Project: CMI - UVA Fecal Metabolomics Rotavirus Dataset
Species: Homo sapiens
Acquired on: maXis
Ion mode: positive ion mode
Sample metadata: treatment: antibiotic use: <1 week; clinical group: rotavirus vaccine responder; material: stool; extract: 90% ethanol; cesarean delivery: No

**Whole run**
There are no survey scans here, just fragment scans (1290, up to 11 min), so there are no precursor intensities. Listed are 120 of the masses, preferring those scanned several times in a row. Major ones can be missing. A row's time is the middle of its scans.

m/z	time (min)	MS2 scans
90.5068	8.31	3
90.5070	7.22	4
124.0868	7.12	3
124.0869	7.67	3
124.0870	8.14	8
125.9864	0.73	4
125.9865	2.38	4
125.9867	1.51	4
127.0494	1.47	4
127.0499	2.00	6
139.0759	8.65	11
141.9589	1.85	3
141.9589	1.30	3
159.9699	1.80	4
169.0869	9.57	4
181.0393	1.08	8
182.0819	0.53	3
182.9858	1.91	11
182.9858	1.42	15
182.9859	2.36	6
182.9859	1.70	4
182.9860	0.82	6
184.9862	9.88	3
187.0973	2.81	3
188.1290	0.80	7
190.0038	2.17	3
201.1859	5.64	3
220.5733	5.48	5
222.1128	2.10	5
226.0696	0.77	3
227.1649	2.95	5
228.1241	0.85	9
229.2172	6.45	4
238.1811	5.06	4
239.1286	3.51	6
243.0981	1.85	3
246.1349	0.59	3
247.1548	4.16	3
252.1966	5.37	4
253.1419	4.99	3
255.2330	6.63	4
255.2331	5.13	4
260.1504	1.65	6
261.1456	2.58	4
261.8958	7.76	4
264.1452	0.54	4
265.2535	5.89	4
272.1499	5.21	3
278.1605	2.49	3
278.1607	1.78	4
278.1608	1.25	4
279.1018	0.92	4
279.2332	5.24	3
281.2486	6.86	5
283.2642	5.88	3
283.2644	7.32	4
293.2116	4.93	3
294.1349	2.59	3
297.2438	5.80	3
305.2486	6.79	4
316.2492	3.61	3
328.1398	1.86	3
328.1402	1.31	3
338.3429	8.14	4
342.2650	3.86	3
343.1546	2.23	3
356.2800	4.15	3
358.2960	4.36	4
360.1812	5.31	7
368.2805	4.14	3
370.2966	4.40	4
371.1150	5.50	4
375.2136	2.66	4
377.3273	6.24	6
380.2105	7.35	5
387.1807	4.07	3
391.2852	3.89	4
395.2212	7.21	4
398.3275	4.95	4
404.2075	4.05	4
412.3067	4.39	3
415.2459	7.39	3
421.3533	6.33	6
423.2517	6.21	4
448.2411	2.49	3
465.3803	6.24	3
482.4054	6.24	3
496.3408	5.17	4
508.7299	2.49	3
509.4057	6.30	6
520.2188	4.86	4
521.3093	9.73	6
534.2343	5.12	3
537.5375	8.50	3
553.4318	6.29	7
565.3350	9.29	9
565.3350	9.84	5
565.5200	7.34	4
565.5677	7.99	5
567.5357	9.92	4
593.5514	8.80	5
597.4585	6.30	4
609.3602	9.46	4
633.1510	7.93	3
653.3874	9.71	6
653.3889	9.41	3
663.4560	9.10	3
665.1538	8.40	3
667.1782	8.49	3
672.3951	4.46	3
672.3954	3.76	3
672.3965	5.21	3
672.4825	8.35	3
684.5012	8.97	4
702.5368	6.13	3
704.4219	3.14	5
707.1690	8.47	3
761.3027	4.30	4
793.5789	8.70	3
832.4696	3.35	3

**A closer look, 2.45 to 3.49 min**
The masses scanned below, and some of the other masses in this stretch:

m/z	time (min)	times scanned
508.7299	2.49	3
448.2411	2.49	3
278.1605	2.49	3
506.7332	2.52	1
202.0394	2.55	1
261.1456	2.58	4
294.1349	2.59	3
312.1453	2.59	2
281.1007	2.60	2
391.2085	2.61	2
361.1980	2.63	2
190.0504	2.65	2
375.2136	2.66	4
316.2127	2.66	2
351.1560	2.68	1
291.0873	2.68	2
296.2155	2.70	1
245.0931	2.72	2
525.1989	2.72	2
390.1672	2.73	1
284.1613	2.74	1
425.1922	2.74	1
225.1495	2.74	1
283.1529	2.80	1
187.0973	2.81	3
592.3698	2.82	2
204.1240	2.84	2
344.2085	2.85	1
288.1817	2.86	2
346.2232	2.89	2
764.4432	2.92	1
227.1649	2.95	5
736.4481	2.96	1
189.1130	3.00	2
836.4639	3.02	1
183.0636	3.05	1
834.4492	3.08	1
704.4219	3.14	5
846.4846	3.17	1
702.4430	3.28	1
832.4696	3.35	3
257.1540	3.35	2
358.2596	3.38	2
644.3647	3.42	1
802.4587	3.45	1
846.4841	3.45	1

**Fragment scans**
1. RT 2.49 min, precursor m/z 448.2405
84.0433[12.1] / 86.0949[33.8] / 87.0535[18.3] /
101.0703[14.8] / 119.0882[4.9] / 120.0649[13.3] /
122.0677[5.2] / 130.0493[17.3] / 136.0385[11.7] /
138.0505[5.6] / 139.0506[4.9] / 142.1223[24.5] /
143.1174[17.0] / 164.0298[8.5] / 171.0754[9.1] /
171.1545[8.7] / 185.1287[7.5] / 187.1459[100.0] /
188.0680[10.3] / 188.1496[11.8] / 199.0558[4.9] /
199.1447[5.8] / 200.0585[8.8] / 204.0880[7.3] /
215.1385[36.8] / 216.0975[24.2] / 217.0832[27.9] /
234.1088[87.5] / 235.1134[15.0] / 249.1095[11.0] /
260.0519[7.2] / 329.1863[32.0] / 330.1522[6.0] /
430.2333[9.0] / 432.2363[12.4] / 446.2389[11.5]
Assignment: Ion C18H34N5O8+, likely [M+H]+ of C18H33N5O8; structure open.
Peak assignments:
- 101.0703 C4H9N2O+
- 120.0649 C4H10NO3+
- 130.0493 C5H8NO3+
- 136.0385 C5H4N4O+•
- 139.0506 C6H7N2O2+
- 142.1223 C8H16NO+
- 143.1174 C7H15N2O+
- 164.0298 C3H6N3O5+
- 185.1287 C9H17N2O2+
- 188.0680 C6H10N3O4+
- 199.0558 C4H11N2O7+
- 199.1447 C10H19N2O2+
- 216.0975 C8H14N3O4+
- 217.0832 C8H13N2O5+
- 234.1088 C8H16N3O5+
- 249.1095 C9H17N2O6+ (loss of C9H17N3O2)
- 260.0519 C8H10N3O7+ (loss of C10H24N2O)
- 329.1863 C17H23N5O2+•
Ranked candidates for C18H33N5O8 [M+H]+:
- CCC(C)C(NC(=O)C(N)C(C)O)C(=O)NC(CC(N)=O)C(=O)NC(C(=O)O)C(C)O (in silico): 7%
- CC(C)CC(NC(=O)C(N)C(C)O)C(=O)NC(CC(N)=O)C(=O)NC(C(=O)O)C(C)O (in silico): 4%
- something else: 89%

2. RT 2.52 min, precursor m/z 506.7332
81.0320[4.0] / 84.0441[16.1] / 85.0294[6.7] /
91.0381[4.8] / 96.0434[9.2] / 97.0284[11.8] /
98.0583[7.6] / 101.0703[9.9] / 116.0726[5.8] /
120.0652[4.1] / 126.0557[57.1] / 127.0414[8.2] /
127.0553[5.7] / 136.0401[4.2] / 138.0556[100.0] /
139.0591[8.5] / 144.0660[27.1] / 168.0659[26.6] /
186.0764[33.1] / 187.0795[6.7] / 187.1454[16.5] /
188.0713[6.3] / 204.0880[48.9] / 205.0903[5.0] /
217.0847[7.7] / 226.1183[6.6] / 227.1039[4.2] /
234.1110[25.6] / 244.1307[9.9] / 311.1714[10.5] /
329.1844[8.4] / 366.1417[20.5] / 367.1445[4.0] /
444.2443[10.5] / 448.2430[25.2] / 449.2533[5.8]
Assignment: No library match. Formula: undetermined. Fragments with one fitting formula: 168.0659 C8H10NO3+, 144.0660 C6H10NO3+, 138.0556 C7H8NO2+, 126.0557 C6H8NO2+, 97.0284 C5H5O2+, 84.0441 C4H6NO+.

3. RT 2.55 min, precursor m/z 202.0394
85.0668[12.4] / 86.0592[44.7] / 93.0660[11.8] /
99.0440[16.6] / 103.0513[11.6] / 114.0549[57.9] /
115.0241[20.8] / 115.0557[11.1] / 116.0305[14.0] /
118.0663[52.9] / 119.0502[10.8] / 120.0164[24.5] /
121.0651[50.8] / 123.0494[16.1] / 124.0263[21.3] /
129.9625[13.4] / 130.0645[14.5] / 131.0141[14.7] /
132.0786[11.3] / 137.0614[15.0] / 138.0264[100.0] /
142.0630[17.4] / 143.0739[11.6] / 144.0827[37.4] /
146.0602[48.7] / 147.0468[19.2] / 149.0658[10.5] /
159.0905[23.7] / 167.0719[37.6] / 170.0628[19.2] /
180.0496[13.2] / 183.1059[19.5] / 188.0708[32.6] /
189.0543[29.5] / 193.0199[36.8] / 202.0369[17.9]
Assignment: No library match. Formula: undetermined. Fragments with one fitting formula: 114.0549 C5H8NO2+.

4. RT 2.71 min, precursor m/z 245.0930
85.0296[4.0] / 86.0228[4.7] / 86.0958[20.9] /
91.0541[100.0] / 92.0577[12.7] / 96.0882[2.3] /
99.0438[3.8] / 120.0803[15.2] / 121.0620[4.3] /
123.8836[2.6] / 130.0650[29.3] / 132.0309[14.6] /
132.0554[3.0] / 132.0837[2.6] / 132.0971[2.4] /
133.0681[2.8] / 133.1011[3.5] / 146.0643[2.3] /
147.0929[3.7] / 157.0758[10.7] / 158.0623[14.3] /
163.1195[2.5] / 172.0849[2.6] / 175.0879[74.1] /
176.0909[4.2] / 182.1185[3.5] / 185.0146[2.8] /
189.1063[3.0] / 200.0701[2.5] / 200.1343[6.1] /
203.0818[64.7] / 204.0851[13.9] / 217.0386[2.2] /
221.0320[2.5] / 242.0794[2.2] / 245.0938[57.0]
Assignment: Ion C13H13N2O3+, likely [M+H]+ of C13H12N2O3; structure open.
Peak assignments:
- 85.0296 C4H5O2+ (loss of C9H8N2O)
- 91.0541 C7H7+ (loss of C6H6N2O3)
- 120.0803 C8H10N+ (loss of C5H3NO3)
- 130.0650 C9H8N+ (loss of C4H5NO3)
- 157.0758 C10H9N2+ (loss of C3H4O3)
- 175.0879 C10H11N2O+ (loss of C3H2O2)
- 203.0818 C11H11N2O2+ (loss of C2H2O)
- 245.0938 C13H13N2O3+ precursor
Ranked candidates for C13H12N2O3 [M+H]+:
- 1-acetyl-3-benzylidenepiperazine-2,5-dione, CC(=O)N1CC(=O)NC(=Cc2ccccc2)C1=O: 48%
- something else: 52%

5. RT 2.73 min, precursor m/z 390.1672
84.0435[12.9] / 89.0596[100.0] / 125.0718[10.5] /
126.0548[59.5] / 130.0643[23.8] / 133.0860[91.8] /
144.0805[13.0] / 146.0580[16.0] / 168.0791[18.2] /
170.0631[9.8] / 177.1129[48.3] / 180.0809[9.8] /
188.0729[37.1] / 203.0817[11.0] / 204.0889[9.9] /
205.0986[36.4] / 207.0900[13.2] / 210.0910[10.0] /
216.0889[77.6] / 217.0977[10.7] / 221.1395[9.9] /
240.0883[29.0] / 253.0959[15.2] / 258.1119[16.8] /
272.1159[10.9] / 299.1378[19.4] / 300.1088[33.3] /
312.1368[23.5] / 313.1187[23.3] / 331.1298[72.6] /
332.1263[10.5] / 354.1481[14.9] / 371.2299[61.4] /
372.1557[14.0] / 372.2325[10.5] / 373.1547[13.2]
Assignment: Best ion formula, uncertain: C19H24N3O6+.
Peak assignments:
- 89.0596 C4H9O2+
- 125.0718 C6H9N2O+
- 126.0548 C6H8NO2+
- 133.0860 C6H13O3+
- 144.0805 C10H10N+
- 168.0791 C9H12O3+•
- 177.1129 C8H17O4+
- 180.0809 C13H10N+
- 203.0817 C11H11N2O2+ (loss of C8H13NO4)
- 205.0986 C11H13N2O2+ (loss of C8H11NO4)
- 207.0900 C11H13NO3+•
- 210.0910 C14H12NO+ (loss of C5H12N2O5)
- 217.0977 C12H13N2O2+ (loss of C7H11NO4)
- 253.0959 C12H15NO5+•
- 272.1159 C15H16N2O3+•
- 299.1378 C14H21NO6+•
- 313.1187 C17H17N2O4+ (loss of C2H7NO2)
- 331.1298 C17H19N2O5+ (loss of C2H5NO)
- 372.1557 C19H22N3O5+ (loss of H2O)

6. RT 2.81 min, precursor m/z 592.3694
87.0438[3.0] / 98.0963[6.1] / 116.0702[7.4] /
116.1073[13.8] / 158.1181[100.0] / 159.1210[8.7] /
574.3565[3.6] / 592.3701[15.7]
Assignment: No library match. Tentative formulas, best first: C33H54NO6S+ 0.24. Fragments with one fitting formula: 158.1181 C8H16NO2+, 116.1073 C6H14NO+, 98.0963 C6H12N+.

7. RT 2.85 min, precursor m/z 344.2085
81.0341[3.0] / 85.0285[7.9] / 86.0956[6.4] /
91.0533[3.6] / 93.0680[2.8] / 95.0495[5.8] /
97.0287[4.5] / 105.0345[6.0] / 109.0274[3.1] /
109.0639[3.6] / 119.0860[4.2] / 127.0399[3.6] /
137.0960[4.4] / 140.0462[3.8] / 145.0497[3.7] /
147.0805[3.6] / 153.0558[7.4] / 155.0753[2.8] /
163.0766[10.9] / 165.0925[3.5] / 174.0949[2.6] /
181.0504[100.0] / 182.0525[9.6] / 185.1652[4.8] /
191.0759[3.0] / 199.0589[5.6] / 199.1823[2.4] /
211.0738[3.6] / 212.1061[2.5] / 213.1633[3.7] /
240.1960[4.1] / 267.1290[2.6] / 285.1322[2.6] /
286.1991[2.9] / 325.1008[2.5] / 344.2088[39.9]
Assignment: Best ion formula, uncertain: C17H30NO6+.
Peak assignments:
- 85.0285 C4H5O2+
- 95.0495 C6H7O+
- 97.0287 C5H5O2+
- 105.0345 C7H5O+
- 119.0860 C9H11+
- 137.0960 C9H13O+
- 153.0558 C8H9O3+ (loss of C9H21NO3)
- 163.0766 C10H11O2+
- 181.0504 C9H9O4+
- 240.1960 C14H26NO2+ (loss of C3H4O4)
- 344.2088 C17H30NO6+ precursor

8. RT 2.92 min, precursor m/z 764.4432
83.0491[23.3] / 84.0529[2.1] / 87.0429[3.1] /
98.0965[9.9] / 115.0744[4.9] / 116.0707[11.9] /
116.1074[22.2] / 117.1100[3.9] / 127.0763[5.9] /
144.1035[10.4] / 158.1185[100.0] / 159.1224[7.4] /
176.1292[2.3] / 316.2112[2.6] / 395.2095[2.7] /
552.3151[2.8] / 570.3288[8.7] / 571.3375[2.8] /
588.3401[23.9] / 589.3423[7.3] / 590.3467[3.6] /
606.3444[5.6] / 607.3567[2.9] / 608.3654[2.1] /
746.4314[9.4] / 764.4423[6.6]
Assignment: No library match. Formula: undetermined. Fragments with one fitting formula: 158.1185 C8H16NO2+, 127.0763 C7H11O2+, 116.1074 C6H14NO+, 116.0707 C5H10NO2+, 98.0965 C6H12N+, 83.0491 C5H7O+.

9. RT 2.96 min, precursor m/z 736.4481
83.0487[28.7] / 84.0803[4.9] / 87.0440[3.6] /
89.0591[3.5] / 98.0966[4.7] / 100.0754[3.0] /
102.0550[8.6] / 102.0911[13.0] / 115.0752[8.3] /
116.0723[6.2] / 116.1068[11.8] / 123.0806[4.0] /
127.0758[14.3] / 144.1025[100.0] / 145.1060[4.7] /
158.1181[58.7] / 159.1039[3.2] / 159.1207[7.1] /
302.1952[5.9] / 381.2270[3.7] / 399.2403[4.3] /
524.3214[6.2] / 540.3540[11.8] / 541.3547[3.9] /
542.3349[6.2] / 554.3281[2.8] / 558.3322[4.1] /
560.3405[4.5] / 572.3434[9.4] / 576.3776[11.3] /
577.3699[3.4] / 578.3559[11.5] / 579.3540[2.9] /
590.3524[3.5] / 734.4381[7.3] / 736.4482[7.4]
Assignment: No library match. Tentative formulas, best first: C36H66NO14+ 0.45. Fragments with one fitting formula: 158.1181 C8H16NO2+, 144.1025 C7H14NO2+, 127.0758 C7H11O2+, 102.0550 C4H8NO2+.

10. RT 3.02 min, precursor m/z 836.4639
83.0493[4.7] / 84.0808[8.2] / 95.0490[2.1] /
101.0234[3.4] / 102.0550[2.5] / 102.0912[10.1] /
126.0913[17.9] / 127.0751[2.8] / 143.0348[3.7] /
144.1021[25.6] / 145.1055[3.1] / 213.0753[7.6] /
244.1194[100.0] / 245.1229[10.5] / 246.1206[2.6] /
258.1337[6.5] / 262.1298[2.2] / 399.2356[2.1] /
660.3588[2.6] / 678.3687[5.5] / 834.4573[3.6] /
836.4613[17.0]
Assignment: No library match. Formula: undetermined. Fragments with one fitting formula: 144.1021 C7H14NO2+, 84.0808 C5H10N+.

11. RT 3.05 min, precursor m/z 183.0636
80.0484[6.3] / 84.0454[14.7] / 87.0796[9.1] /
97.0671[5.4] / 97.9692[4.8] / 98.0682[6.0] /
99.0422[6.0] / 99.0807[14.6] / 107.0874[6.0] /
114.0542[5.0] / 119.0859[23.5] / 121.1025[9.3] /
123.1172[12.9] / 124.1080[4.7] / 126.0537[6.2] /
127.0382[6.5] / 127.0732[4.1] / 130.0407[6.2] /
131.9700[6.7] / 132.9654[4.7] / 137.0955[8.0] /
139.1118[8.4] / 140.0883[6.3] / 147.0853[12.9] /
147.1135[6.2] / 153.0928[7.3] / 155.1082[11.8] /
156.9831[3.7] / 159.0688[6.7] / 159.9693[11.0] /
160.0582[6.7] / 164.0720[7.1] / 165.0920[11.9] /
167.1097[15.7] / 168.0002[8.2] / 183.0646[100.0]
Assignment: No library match. Formula: undetermined. Fragments with one fitting formula: 99.0807 C6H11O+.

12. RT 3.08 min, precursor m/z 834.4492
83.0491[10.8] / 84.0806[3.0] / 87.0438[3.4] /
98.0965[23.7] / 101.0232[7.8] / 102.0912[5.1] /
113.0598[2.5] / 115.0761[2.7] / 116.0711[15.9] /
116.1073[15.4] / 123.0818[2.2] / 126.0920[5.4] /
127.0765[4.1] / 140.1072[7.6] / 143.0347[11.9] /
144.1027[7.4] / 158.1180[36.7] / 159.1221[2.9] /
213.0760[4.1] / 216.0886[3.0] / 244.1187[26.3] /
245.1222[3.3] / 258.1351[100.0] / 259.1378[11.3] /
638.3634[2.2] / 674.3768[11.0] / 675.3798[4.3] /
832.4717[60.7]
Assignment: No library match. Formula: undetermined. Fragments with one fitting formula: 158.1180 C8H16NO2+, 144.1027 C7H14NO2+, 140.1072 C8H14NO+, 126.0920 C7H12NO+, 116.1073 C6H14NO+, 116.0711 C5H10NO2+, 101.0232 C4H5O3+, 98.0965 C6H12N+, 83.0491 C5H7O+.

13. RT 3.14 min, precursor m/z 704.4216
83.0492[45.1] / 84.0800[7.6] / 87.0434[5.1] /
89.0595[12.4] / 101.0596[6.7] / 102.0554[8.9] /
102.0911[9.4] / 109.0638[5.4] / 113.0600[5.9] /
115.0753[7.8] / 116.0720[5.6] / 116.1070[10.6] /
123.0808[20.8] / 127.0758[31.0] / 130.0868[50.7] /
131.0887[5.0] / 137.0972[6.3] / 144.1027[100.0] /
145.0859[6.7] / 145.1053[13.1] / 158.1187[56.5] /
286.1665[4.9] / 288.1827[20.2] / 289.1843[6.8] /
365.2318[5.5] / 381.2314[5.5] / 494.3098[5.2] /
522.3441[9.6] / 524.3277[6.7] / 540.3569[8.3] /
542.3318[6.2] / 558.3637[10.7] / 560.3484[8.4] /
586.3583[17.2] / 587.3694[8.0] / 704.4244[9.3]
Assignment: Ion C35H62NO13+, likely [M+H]+ of C35H61NO13; structure open.
Peak assignments:
- 83.0492 C5H7O+
- 84.0800 C5H10N+
- 87.0434 C4H7O2+
- 89.0595 C4H9O2+
- 101.0596 C5H9O2+
- 102.0554 C4H8NO2+
- 102.0911 C5H12NO+
- 113.0600 C6H9O2+
- 115.0753 C6H11O2+
- 116.1070 C6H14NO+
- 123.0808 C8H11O+
- 127.0758 C7H11O2+
- 130.0868 C6H12NO2+
- 137.0972 C9H13O+
- 144.1027 C7H14NO2+
- 145.0859 C7H13O3+
- 158.1187 C8H16NO2+
- 286.1665 C14H24NO5+
- 365.2318 C21H33O5+
- 522.3441 C29H48NO7+ (loss of C6H14O6)
- 558.3637 C29H52NO9+ (loss of C6H10O4)
- 586.3583 C30H52NO10+ (loss of C5H10O3)
- 704.4244 C35H62NO13+ precursor

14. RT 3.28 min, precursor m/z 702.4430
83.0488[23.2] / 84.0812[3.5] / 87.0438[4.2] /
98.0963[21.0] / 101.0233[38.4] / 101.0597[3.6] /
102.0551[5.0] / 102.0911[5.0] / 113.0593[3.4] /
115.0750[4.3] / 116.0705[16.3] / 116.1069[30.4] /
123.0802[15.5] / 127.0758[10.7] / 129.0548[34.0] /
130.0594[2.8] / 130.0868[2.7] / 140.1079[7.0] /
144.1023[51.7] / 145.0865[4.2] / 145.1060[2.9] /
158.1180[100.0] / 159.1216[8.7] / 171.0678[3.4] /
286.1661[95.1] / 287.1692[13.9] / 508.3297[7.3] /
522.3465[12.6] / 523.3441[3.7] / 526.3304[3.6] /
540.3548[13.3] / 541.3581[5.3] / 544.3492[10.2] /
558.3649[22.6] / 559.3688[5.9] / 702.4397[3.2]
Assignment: Ion C36H64NO12+, likely [M+H]+ of C36H63NO12; structure open.
Peak assignments:
- 83.0488 C5H7O+
- 87.0438 C4H7O2+
- 98.0963 C6H12N+
- 101.0233 C4H5O3+
- 102.0551 C4H8NO2+
- 102.0911 C5H12NO+
- 115.0750 C6H11O2+
- 116.0705 C5H10NO2+
- 116.1069 C6H14NO+
- 123.0802 C8H11O+
- 127.0758 C7H11O2+
- 129.0548 C6H9O3+
- 140.1079 C8H14NO+
- 144.1023 C7H14NO2+
- 145.0865 C7H13O3+
- 158.1180 C8H16NO2+
- 286.1661 C14H24NO5+
- 508.3297 C28H46NO7+ (loss of C8H18O5)
- 540.3548 C29H50NO8+ (loss of C7H14O4)
- 544.3492 C28H50NO9+ (loss of C8H14O3)
- 558.3649 C29H52NO9+ (loss of C7H12O3)
- 702.4397 C36H64NO12+ precursor

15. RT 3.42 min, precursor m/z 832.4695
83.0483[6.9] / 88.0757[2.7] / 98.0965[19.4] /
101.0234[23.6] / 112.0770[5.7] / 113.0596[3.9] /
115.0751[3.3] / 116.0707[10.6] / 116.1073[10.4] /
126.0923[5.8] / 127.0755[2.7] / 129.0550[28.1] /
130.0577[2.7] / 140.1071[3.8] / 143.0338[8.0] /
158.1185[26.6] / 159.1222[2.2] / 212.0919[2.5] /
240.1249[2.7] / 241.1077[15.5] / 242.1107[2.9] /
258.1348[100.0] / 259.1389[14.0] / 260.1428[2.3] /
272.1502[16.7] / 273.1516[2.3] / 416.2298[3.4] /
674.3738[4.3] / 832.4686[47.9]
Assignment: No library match. Formula: undetermined. Fragments with one fitting formula: 158.1185 C8H16NO2+, 129.0550 C6H9O3+, 126.0923 C7H12NO+, 116.1073 C6H14NO+, 116.0707 C5H10NO2+, 101.0234 C4H5O3+, 98.0965 C6H12N+.

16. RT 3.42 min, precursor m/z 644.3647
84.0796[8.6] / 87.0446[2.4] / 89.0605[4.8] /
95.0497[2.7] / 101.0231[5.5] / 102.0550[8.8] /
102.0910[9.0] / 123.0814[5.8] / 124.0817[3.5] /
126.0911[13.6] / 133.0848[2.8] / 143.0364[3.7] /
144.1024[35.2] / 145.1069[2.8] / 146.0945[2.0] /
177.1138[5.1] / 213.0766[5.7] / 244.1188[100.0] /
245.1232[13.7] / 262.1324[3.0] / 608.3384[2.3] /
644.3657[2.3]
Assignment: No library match. Formula: undetermined. Fragments with one fitting formula: 144.1024 C7H14NO2+, 123.0814 C8H11O+, 102.0550 C4H8NO2+, 101.0231 C4H5O3+.

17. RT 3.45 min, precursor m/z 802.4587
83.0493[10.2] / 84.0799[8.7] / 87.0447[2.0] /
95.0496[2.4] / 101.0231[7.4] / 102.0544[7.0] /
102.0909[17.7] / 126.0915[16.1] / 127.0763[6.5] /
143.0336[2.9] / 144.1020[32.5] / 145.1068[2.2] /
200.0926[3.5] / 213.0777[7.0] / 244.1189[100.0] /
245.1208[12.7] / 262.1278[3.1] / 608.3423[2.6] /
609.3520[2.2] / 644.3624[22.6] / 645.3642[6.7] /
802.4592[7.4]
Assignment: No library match. Formula: undetermined. Fragments with one fitting formula: 144.1020 C7H14NO2+, 127.0763 C7H11O2+, 126.0915 C7H12NO+, 101.0231 C4H5O3+, 83.0493 C5H7O+.

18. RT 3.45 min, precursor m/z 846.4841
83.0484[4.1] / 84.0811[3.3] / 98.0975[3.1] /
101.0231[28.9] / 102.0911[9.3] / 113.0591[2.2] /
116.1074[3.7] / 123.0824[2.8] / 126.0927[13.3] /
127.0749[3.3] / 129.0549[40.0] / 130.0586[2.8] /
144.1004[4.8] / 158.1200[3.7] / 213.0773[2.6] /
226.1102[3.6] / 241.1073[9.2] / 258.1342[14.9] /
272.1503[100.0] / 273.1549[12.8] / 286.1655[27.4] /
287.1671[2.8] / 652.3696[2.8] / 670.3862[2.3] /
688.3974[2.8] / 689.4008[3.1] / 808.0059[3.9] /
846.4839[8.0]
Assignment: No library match. Formula: undetermined. Fragments with one fitting formula: 129.0549 C6H9O3+, 101.0231 C4H5O3+.

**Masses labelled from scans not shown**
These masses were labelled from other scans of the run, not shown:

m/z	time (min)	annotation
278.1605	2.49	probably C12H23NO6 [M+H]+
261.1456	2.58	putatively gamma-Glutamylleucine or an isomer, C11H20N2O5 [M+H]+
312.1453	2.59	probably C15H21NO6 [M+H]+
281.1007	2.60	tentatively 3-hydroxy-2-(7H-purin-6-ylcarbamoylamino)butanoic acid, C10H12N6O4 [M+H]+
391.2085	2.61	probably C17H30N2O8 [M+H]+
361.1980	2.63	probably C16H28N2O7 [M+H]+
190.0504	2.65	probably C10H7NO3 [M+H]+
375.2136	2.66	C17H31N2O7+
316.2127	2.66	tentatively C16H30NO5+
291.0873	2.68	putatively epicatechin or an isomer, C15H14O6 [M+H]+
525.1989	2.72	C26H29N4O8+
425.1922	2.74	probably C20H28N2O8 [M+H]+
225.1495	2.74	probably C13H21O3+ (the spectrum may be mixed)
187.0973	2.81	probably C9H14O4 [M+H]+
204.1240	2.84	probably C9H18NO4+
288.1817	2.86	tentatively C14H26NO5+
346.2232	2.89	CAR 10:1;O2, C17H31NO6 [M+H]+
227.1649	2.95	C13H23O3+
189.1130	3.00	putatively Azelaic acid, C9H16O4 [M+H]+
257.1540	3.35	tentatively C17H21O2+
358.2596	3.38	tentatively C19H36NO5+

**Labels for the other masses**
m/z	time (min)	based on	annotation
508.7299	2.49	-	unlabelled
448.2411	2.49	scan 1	probably C18H33N5O8 [M+H]+
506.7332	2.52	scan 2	unlabelled
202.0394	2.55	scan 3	unlabelled
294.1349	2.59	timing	probably [M+H-H2O]+ of the molecule that gives 312.1453 (C15H21NO6)
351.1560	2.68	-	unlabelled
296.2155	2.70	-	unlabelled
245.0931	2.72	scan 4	probably C13H12N2O3 [M+H]+
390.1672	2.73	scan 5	tentatively C19H24N3O6+
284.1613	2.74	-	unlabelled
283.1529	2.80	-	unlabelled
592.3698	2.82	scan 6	unlabelled
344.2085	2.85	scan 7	tentatively C17H30NO6+
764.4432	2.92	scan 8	unlabelled
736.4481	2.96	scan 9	unlabelled
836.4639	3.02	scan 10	unlabelled
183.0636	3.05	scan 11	unlabelled
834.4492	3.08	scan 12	unlabelled
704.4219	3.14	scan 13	probably C35H61NO13 [M+H]+
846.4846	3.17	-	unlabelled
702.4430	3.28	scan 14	probably C36H63NO12 [M+H]+
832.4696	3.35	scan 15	unlabelled
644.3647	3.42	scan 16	unlabelled
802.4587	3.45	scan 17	unlabelled
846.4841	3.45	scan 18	unlabelled

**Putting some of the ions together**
- At 2.59 min, 2 masses probably come from one molecule, C15H21NO6: 312.1453 [M+H]+ and 294.1349 [M+H-H2O]+.